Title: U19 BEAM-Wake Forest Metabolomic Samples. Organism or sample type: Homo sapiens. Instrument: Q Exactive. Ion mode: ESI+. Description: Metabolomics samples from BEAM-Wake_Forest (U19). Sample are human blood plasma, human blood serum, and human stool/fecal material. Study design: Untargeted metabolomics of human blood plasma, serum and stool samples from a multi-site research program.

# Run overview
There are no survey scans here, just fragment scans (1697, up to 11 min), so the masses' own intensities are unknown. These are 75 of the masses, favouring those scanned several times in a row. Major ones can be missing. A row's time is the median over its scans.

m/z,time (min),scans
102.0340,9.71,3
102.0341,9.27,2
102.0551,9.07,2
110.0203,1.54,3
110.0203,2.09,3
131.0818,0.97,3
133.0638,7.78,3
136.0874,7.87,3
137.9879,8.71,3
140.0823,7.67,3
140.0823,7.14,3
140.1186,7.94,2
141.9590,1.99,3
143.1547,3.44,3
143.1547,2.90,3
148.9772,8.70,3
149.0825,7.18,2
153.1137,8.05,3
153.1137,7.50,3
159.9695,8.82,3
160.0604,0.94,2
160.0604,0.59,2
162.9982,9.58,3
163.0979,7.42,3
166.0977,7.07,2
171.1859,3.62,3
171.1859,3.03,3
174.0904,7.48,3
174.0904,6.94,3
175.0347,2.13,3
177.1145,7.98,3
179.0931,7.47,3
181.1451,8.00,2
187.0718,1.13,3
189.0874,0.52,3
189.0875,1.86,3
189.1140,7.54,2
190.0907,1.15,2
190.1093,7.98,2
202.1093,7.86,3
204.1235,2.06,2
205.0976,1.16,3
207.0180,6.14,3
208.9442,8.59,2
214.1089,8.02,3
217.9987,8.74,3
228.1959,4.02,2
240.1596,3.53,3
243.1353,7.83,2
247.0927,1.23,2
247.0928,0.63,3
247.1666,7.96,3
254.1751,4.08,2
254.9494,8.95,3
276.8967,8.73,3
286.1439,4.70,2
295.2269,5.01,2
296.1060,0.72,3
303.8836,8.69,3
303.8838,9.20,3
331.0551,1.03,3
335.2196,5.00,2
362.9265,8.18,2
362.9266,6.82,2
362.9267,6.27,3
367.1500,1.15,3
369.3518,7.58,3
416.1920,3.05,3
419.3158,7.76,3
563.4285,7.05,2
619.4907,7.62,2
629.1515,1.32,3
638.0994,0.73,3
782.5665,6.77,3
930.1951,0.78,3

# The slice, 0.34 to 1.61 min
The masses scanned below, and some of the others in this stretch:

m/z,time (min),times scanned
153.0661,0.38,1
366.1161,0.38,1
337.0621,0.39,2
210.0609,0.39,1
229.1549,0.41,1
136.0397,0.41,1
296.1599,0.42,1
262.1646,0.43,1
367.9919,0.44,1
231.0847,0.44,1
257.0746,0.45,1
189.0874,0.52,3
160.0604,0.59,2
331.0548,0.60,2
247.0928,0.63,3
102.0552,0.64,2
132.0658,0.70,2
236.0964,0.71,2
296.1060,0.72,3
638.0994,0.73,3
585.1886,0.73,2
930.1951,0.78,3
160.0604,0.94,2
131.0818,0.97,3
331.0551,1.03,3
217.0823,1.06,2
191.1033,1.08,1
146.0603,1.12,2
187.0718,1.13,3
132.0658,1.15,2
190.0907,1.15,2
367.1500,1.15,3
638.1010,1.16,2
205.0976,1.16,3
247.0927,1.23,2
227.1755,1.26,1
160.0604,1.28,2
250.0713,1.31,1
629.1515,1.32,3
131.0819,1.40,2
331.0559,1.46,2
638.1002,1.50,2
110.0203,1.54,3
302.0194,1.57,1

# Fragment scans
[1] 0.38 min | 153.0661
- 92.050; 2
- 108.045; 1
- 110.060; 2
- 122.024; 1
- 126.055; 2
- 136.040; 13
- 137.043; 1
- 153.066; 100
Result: N1-Methyl-2-pyridone-5-carboxamide, Cn1cc(C(N)=O)ccc1=O; C7H8N2O2, [M+H]+. No standard was run. Estimated probability 0.95. Class: Pyridines and derivatives.
Peak formulas, by exact mass: m/z 153.066 C7H9N2O2+ (precursor); m/z 136.040 C7H6NO2+ loss of NH3; m/z 126.055 C6H8NO2+ loss of HCN; m/z 122.024 C6H4NO2+ loss of CH5N; m/z 110.060 C6H8NO+ loss of HNCO; m/z 108.045 C6H6NO+ loss of CH3NO; m/z 92.050 C6H6N+ loss of CH3NO2
Possible structures for C7H8N2O2 [M+H]+ (probability): N1-Methyl-2-pyridone-5-carboxamide, Cn1cc(C(N)=O)ccc1=O, p=95%; other, p=5%

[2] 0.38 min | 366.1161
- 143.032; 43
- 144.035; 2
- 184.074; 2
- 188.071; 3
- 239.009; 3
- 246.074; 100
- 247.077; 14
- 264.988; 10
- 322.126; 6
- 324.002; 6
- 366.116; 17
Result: Ion C15H21NNaO8+, likely [M+Na]+ of C15H21NO8; structure open. Estimated probability 0.98.
Peak formulas, by exact mass: m/z 366.116 C15H21NNaO8+ (precursor); m/z 322.126 C14H21NNaO6+ loss of CO2; m/z 246.074 C11H13NNaO4+ loss of C4H8O4; m/z 143.032 C4H8NaO4+
Possible structures for C15H21NO8 [M+Na]+ (probability): O=CC(NC(Cc1ccc(O)cc1)C(=O)O)C(O)C(O)C(O)CO (in silico), p=17%; NC(Cc1ccc(O)cc1)C(=O)OC(C=O)C(O)C(O)C(O)CO, p=3%; other, p=80%

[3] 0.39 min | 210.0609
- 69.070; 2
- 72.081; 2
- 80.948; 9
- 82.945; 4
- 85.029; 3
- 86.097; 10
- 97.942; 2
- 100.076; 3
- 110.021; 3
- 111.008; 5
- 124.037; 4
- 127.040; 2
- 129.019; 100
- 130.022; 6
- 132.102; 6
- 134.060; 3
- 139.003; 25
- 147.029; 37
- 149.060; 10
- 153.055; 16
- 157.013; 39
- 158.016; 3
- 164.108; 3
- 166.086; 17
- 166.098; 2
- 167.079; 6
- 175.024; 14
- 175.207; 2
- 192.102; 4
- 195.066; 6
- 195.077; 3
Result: Likely Citric acid, O=C(O)CC(O)(CC(=O)O)C(=O)O (C6H8O7, [M+NH4]+). Estimated probability 0.88.
Peak formulas, by exact mass: m/z 175.024 C6H7O6+ loss of H2O + NH3; m/z 157.013 C6H5O5+ loss of 2 H2O + NH3; m/z 147.029 C5H7O5+ loss of CH5NO2; m/z 129.019 C5H5O4+; m/z 111.008 C5H3O3+
Possible structures for C6H8O7 [M+NH4]+ (probability): Citric acid, O=C(O)CC(O)(CC(=O)O)C(=O)O, p=88%; other, p=12%

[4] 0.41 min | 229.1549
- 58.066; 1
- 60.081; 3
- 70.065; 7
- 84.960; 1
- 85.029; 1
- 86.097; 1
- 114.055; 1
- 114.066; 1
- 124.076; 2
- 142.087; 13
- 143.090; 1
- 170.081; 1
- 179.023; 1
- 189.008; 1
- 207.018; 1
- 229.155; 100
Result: Tentatively Tmap, CC(C(=O)N1CCCC1C(=O)[O-])[N+](C)(C)C (C11H21N2O3, [M]+). Estimated probability 0.70.
Peak formulas, by exact mass: m/z 229.155 C11H21N2O3+ (precursor); m/z 170.081 C8H12NO3+ loss of C3H9N; m/z 142.087 C7H12NO2+ loss of C4H9NO; m/z 124.076 C7H10NO+ loss of C4H11NO2; m/z 114.055 C5H8NO2+ loss of C6H13NO; m/z 86.097 C5H12N+ loss of C6H9NO3; m/z 85.029 C4H5O2+ loss of C7H16N2O; m/z 70.065 C4H8N+ loss of C7H13NO3; m/z 60.081 C3H10N+ loss of C8H11NO3; m/z 58.066 C3H8N+ loss of C8H13NO3
Possible structures for C11H20N2O3 [M]+ (probability): Tmap, CC(C(=O)N1CCCC1C(=O)[O-])[N+](C)(C)C, p=70%; other, p=30%

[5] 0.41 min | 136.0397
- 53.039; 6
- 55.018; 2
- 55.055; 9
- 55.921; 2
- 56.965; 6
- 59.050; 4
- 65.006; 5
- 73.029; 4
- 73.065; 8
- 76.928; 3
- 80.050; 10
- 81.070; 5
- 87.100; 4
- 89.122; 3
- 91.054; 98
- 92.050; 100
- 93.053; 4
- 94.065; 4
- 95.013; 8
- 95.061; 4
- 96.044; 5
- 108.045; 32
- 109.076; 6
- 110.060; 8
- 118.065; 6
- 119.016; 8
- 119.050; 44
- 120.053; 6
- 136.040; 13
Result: Elutes with scan 1, and the two masses fit one molecule, C7H8N2O2, as [M+H]+ there and [M+H-NH3]+ here. So this ion is probably C7H6NO2+.

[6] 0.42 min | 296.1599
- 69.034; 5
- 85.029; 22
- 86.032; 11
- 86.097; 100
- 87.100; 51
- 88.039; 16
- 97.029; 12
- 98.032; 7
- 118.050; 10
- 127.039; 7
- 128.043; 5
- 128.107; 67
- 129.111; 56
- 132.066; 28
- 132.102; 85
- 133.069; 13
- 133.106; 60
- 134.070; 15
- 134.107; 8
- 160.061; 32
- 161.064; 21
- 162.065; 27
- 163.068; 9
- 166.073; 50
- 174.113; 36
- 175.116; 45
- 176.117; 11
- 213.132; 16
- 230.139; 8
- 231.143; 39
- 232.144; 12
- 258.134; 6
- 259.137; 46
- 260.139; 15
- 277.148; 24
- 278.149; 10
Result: Fragments with one fitting formula: 174.113 C8H16NO3+, 160.061 C6H10NO4+, 132.102 C6H14NO2+, 132.066 C5H10NO3+, 128.107 C7H14NO+, 127.039 C6H7O3+, 118.050 C4H8NO3+, 97.029 C5H5O2+, 88.039 C3H6NO2+, 86.097 C5H12N+, 85.029 C4H5O2+, 69.034 C4H5O+.

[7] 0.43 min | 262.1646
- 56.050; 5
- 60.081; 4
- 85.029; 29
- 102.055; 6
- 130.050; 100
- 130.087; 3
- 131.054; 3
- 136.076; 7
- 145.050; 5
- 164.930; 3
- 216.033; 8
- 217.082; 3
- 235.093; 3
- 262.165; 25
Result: Ion C12H24NO5+, likely [M+H]+ of C12H23NO5; structure open. A better scan would help confirm this. Estimated probability 0.70.
Peak formulas, by exact mass: m/z 262.165 C12H24NO5+ (precursor); m/z 145.050 C6H9O4+ loss of C6H15NO; m/z 136.076 C8H10NO+; m/z 130.050 C5H8NO3+ loss of C7H16O2; m/z 102.055 C4H8NO2+ loss of C8H16O3; m/z 85.029 C4H5O2+ loss of C8H19NO3; m/z 60.081 C3H10N+; m/z 56.050 C3H6N+

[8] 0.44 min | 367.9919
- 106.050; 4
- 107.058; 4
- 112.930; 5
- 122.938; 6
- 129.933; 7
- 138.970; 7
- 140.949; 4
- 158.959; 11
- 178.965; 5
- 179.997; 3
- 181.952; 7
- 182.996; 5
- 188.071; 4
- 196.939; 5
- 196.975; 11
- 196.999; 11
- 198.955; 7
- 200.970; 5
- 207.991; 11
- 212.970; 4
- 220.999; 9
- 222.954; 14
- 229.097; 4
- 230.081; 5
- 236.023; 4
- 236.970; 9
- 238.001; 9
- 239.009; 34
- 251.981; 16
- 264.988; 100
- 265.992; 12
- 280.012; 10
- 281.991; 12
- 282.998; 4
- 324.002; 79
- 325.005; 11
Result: Reads as metal adduct ion. Estimated probability 0.78.

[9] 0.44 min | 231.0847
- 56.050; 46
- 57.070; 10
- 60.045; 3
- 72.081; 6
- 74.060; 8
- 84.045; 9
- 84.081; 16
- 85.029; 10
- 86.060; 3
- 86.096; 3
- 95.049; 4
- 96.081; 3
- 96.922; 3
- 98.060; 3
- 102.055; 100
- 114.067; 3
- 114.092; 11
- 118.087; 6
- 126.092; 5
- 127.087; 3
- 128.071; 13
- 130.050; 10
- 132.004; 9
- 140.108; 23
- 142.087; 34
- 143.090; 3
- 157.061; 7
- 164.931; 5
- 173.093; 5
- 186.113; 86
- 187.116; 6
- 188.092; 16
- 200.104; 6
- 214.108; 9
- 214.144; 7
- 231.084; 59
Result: Fragments with one fitting formula: 157.061 C6H9N2O3+, 128.071 C6H10NO2+, 126.092 C7H12NO+, 102.055 C4H8NO2+, 85.029 C4H5O2+, 84.081 C5H10N+, 84.045 C4H6NO+, 74.060 C3H8NO+, 72.081 C4H10N+, 57.070 C4H9+, 56.050 C3H6N+.

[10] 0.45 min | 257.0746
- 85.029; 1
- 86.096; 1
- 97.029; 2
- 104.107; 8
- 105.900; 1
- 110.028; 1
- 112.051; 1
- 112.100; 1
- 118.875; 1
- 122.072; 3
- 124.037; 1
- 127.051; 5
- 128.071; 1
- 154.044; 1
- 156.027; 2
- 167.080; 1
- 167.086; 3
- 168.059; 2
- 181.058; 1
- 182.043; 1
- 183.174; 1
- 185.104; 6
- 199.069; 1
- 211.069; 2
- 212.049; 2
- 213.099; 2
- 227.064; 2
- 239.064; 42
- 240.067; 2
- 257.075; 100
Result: Tentatively Ethylenediaminetriacetic acid, O=C(O)CNCCN(CC(=O)O)CC(=O)O (C8H14N2O6, [M+Na]+). A better scan would help confirm this. Estimated probability 0.51.
Peak formulas, by exact mass: m/z 257.075 C8H14N2NaO6+ (precursor); m/z 239.064 C8H12N2NaO5+ loss of H2O; m/z 227.064 C7H12N2NaO5+ loss of CH2O; m/z 127.051 C5H7N2O2+ loss of C3H7NaO4; m/z 104.107 C5H14NO+ loss of C3NNaO5
Possible structures for C8H14N2O6 [M+Na]+ (probability): Ethylenediaminetriacetic acid, O=C(O)CNCCN(CC(=O)O)CC(=O)O, p=51%; other, p=49%

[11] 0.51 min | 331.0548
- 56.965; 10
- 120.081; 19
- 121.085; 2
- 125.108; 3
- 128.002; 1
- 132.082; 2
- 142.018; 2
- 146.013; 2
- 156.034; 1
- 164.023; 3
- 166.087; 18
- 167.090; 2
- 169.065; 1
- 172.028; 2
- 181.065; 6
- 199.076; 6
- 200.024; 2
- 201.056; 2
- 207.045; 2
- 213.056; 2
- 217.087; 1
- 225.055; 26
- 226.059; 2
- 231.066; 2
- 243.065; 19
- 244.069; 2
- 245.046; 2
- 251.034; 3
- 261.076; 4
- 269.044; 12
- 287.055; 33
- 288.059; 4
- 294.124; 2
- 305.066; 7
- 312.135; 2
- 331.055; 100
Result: Reads as metal adduct ion. Estimated probability 0.50.

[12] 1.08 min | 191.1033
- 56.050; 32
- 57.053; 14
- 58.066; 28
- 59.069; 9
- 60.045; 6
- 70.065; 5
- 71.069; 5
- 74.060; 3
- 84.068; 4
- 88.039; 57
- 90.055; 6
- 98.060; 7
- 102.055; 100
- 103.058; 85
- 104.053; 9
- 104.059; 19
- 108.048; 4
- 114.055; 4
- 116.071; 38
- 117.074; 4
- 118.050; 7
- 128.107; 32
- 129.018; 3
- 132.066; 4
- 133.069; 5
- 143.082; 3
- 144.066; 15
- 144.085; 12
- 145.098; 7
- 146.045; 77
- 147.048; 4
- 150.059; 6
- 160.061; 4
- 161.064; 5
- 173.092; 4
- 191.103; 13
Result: The ion is C7H15N2O4+. Estimated probability 0.93.
Peak formulas, by exact mass: m/z 191.103 C7H15N2O4+ (precursor); m/z 173.092 C7H13N2O3+ loss of H2O; m/z 146.045 C5H8NO4+ loss of C2H7N; m/z 145.098 C6H13N2O2+ loss of CH2O2; m/z 144.066 C6H10NO3+ loss of CH5NO; m/z 118.050 C4H8NO3+ loss of C3H7NO; m/z 116.071 C5H10NO2+ loss of C2H5NO2; m/z 102.055 C4H8NO2+ loss of C3H7NO2; m/z 98.060 C5H8NO+ loss of C2H7NO3; m/z 90.055 C3H8NO2+ loss of C4H7NO2; m/z 88.039 C3H6NO2+ loss of C4H9NO2; m/z 70.065 C4H8N+ loss of C3H7NO4; m/z 60.045 C2H6NO+ loss of C5H9NO3; m/z 58.066 C3H8N+ loss of C4H7NO4; m/z 56.050 C3H6N+ loss of C4H9NO4

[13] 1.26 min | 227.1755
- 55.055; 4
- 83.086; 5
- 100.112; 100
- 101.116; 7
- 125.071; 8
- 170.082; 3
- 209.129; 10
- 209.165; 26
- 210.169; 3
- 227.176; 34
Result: The ion is C12H23N2O2+. Estimated probability 1.00.
Peak formulas, by exact mass: m/z 227.176 C12H23N2O2+ (precursor); m/z 209.165 C12H21N2O+ loss of H2O; m/z 125.071 C6H9N2O+ loss of C6H14O; m/z 100.112 C6H14N+ loss of C6H9NO2; m/z 83.086 C6H11+ loss of C6H12N2O2

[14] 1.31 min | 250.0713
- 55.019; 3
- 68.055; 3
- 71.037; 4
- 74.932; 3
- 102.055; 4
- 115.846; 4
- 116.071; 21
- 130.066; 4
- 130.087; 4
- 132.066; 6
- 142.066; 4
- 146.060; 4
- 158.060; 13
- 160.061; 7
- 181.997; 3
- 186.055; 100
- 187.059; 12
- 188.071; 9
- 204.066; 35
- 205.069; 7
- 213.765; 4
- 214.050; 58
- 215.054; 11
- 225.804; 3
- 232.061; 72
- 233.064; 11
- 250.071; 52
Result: Ion C12H12NO5+, likely [M+H]+ of C12H11NO5; structure open. Estimated probability 0.95.
Peak formulas, by exact mass: m/z 250.071 C12H12NO5+ (precursor); m/z 232.061 C12H10NO4+ loss of H2O; m/z 214.050 C12H8NO3+ loss of 2 H2O; m/z 204.066 C11H10NO3+ loss of CH2O2; m/z 188.071 C11H10NO2+ loss of CH2O3; m/z 186.055 C11H8NO2+ loss of CH2O2 + H2O; m/z 158.060 C10H8NO+ loss of C2H4O4; m/z 146.060 C9H8NO+ loss of C3H4O4; m/z 130.066 C9H8N+ loss of C3H4O5
Possible structures for C12H11NO5 [M+H]+ (probability): 2,3-dihydroxy-3-(4-oxo-1H-quinolin-8-yl)propanoic acid, O=C(O)C(O)C(O)c1cccc2c(=O)cc[nH]c12, p=28%; other, p=72%

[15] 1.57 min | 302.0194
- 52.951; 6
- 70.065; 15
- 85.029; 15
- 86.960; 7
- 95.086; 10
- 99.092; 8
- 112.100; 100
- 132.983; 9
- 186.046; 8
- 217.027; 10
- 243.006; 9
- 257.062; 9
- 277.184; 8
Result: Fragments with one fitting formula: 99.092 C5H11N2+, 95.086 C7H11+, 85.029 C4H5O2+, 70.065 C4H8N+.

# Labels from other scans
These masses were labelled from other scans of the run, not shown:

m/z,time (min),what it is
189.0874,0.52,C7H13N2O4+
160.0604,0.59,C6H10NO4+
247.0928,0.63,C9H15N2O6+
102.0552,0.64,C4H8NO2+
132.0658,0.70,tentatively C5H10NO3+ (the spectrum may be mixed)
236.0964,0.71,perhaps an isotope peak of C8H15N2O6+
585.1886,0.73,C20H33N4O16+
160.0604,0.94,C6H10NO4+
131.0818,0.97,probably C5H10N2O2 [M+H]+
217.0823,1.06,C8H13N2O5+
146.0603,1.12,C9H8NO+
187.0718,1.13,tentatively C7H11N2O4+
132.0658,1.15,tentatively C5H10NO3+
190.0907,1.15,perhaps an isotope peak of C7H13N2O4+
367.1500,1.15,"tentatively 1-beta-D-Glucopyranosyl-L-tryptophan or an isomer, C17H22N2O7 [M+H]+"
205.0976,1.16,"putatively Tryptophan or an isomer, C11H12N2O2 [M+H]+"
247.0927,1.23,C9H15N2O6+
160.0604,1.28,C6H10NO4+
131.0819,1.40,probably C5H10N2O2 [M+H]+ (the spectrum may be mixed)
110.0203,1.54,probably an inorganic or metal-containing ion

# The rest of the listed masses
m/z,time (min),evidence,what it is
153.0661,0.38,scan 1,"N1-Methyl-2-pyridone-5-carboxamide, C7H8N2O2 [M+H]+"
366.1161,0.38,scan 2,probably C15H21NO8 [M+Na]+
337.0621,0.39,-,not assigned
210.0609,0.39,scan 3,"likely Citric acid, C6H8O7 [M+NH4]+"
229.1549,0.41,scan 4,"tentatively Tmap, C11H21N2O3 [M]+"
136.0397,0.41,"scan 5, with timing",probably [M+H-NH3]+ of the molecule that gives 153.0661 (N1-Methyl-2-pyridone-5-carboxamide)
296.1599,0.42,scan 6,not assigned
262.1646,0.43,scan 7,probably C12H23NO5 [M+H]+
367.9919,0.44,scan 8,probably a metal adduct ion
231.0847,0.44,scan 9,not assigned
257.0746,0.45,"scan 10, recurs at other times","tentatively Ethylenediaminetriacetic acid, C8H14N2O6 [M+Na]+ (perhaps background, or a peak's tail)"
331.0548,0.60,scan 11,probably a metal adduct ion
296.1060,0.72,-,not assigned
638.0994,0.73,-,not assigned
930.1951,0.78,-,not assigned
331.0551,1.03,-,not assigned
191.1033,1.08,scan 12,C7H15N2O4+
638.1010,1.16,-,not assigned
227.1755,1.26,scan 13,C12H23N2O2+
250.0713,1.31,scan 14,probably C12H11NO5 [M+H]+
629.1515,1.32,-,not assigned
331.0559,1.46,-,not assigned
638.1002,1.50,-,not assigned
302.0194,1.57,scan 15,not assigned

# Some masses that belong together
- At 0.38 min, 2 masses probably come from one molecule, N1-Methyl-2-pyridone-5-carboxamide (C7H8N2O2): 153.0661 [M+H]+ and 136.0397 [M+H-NH3]+.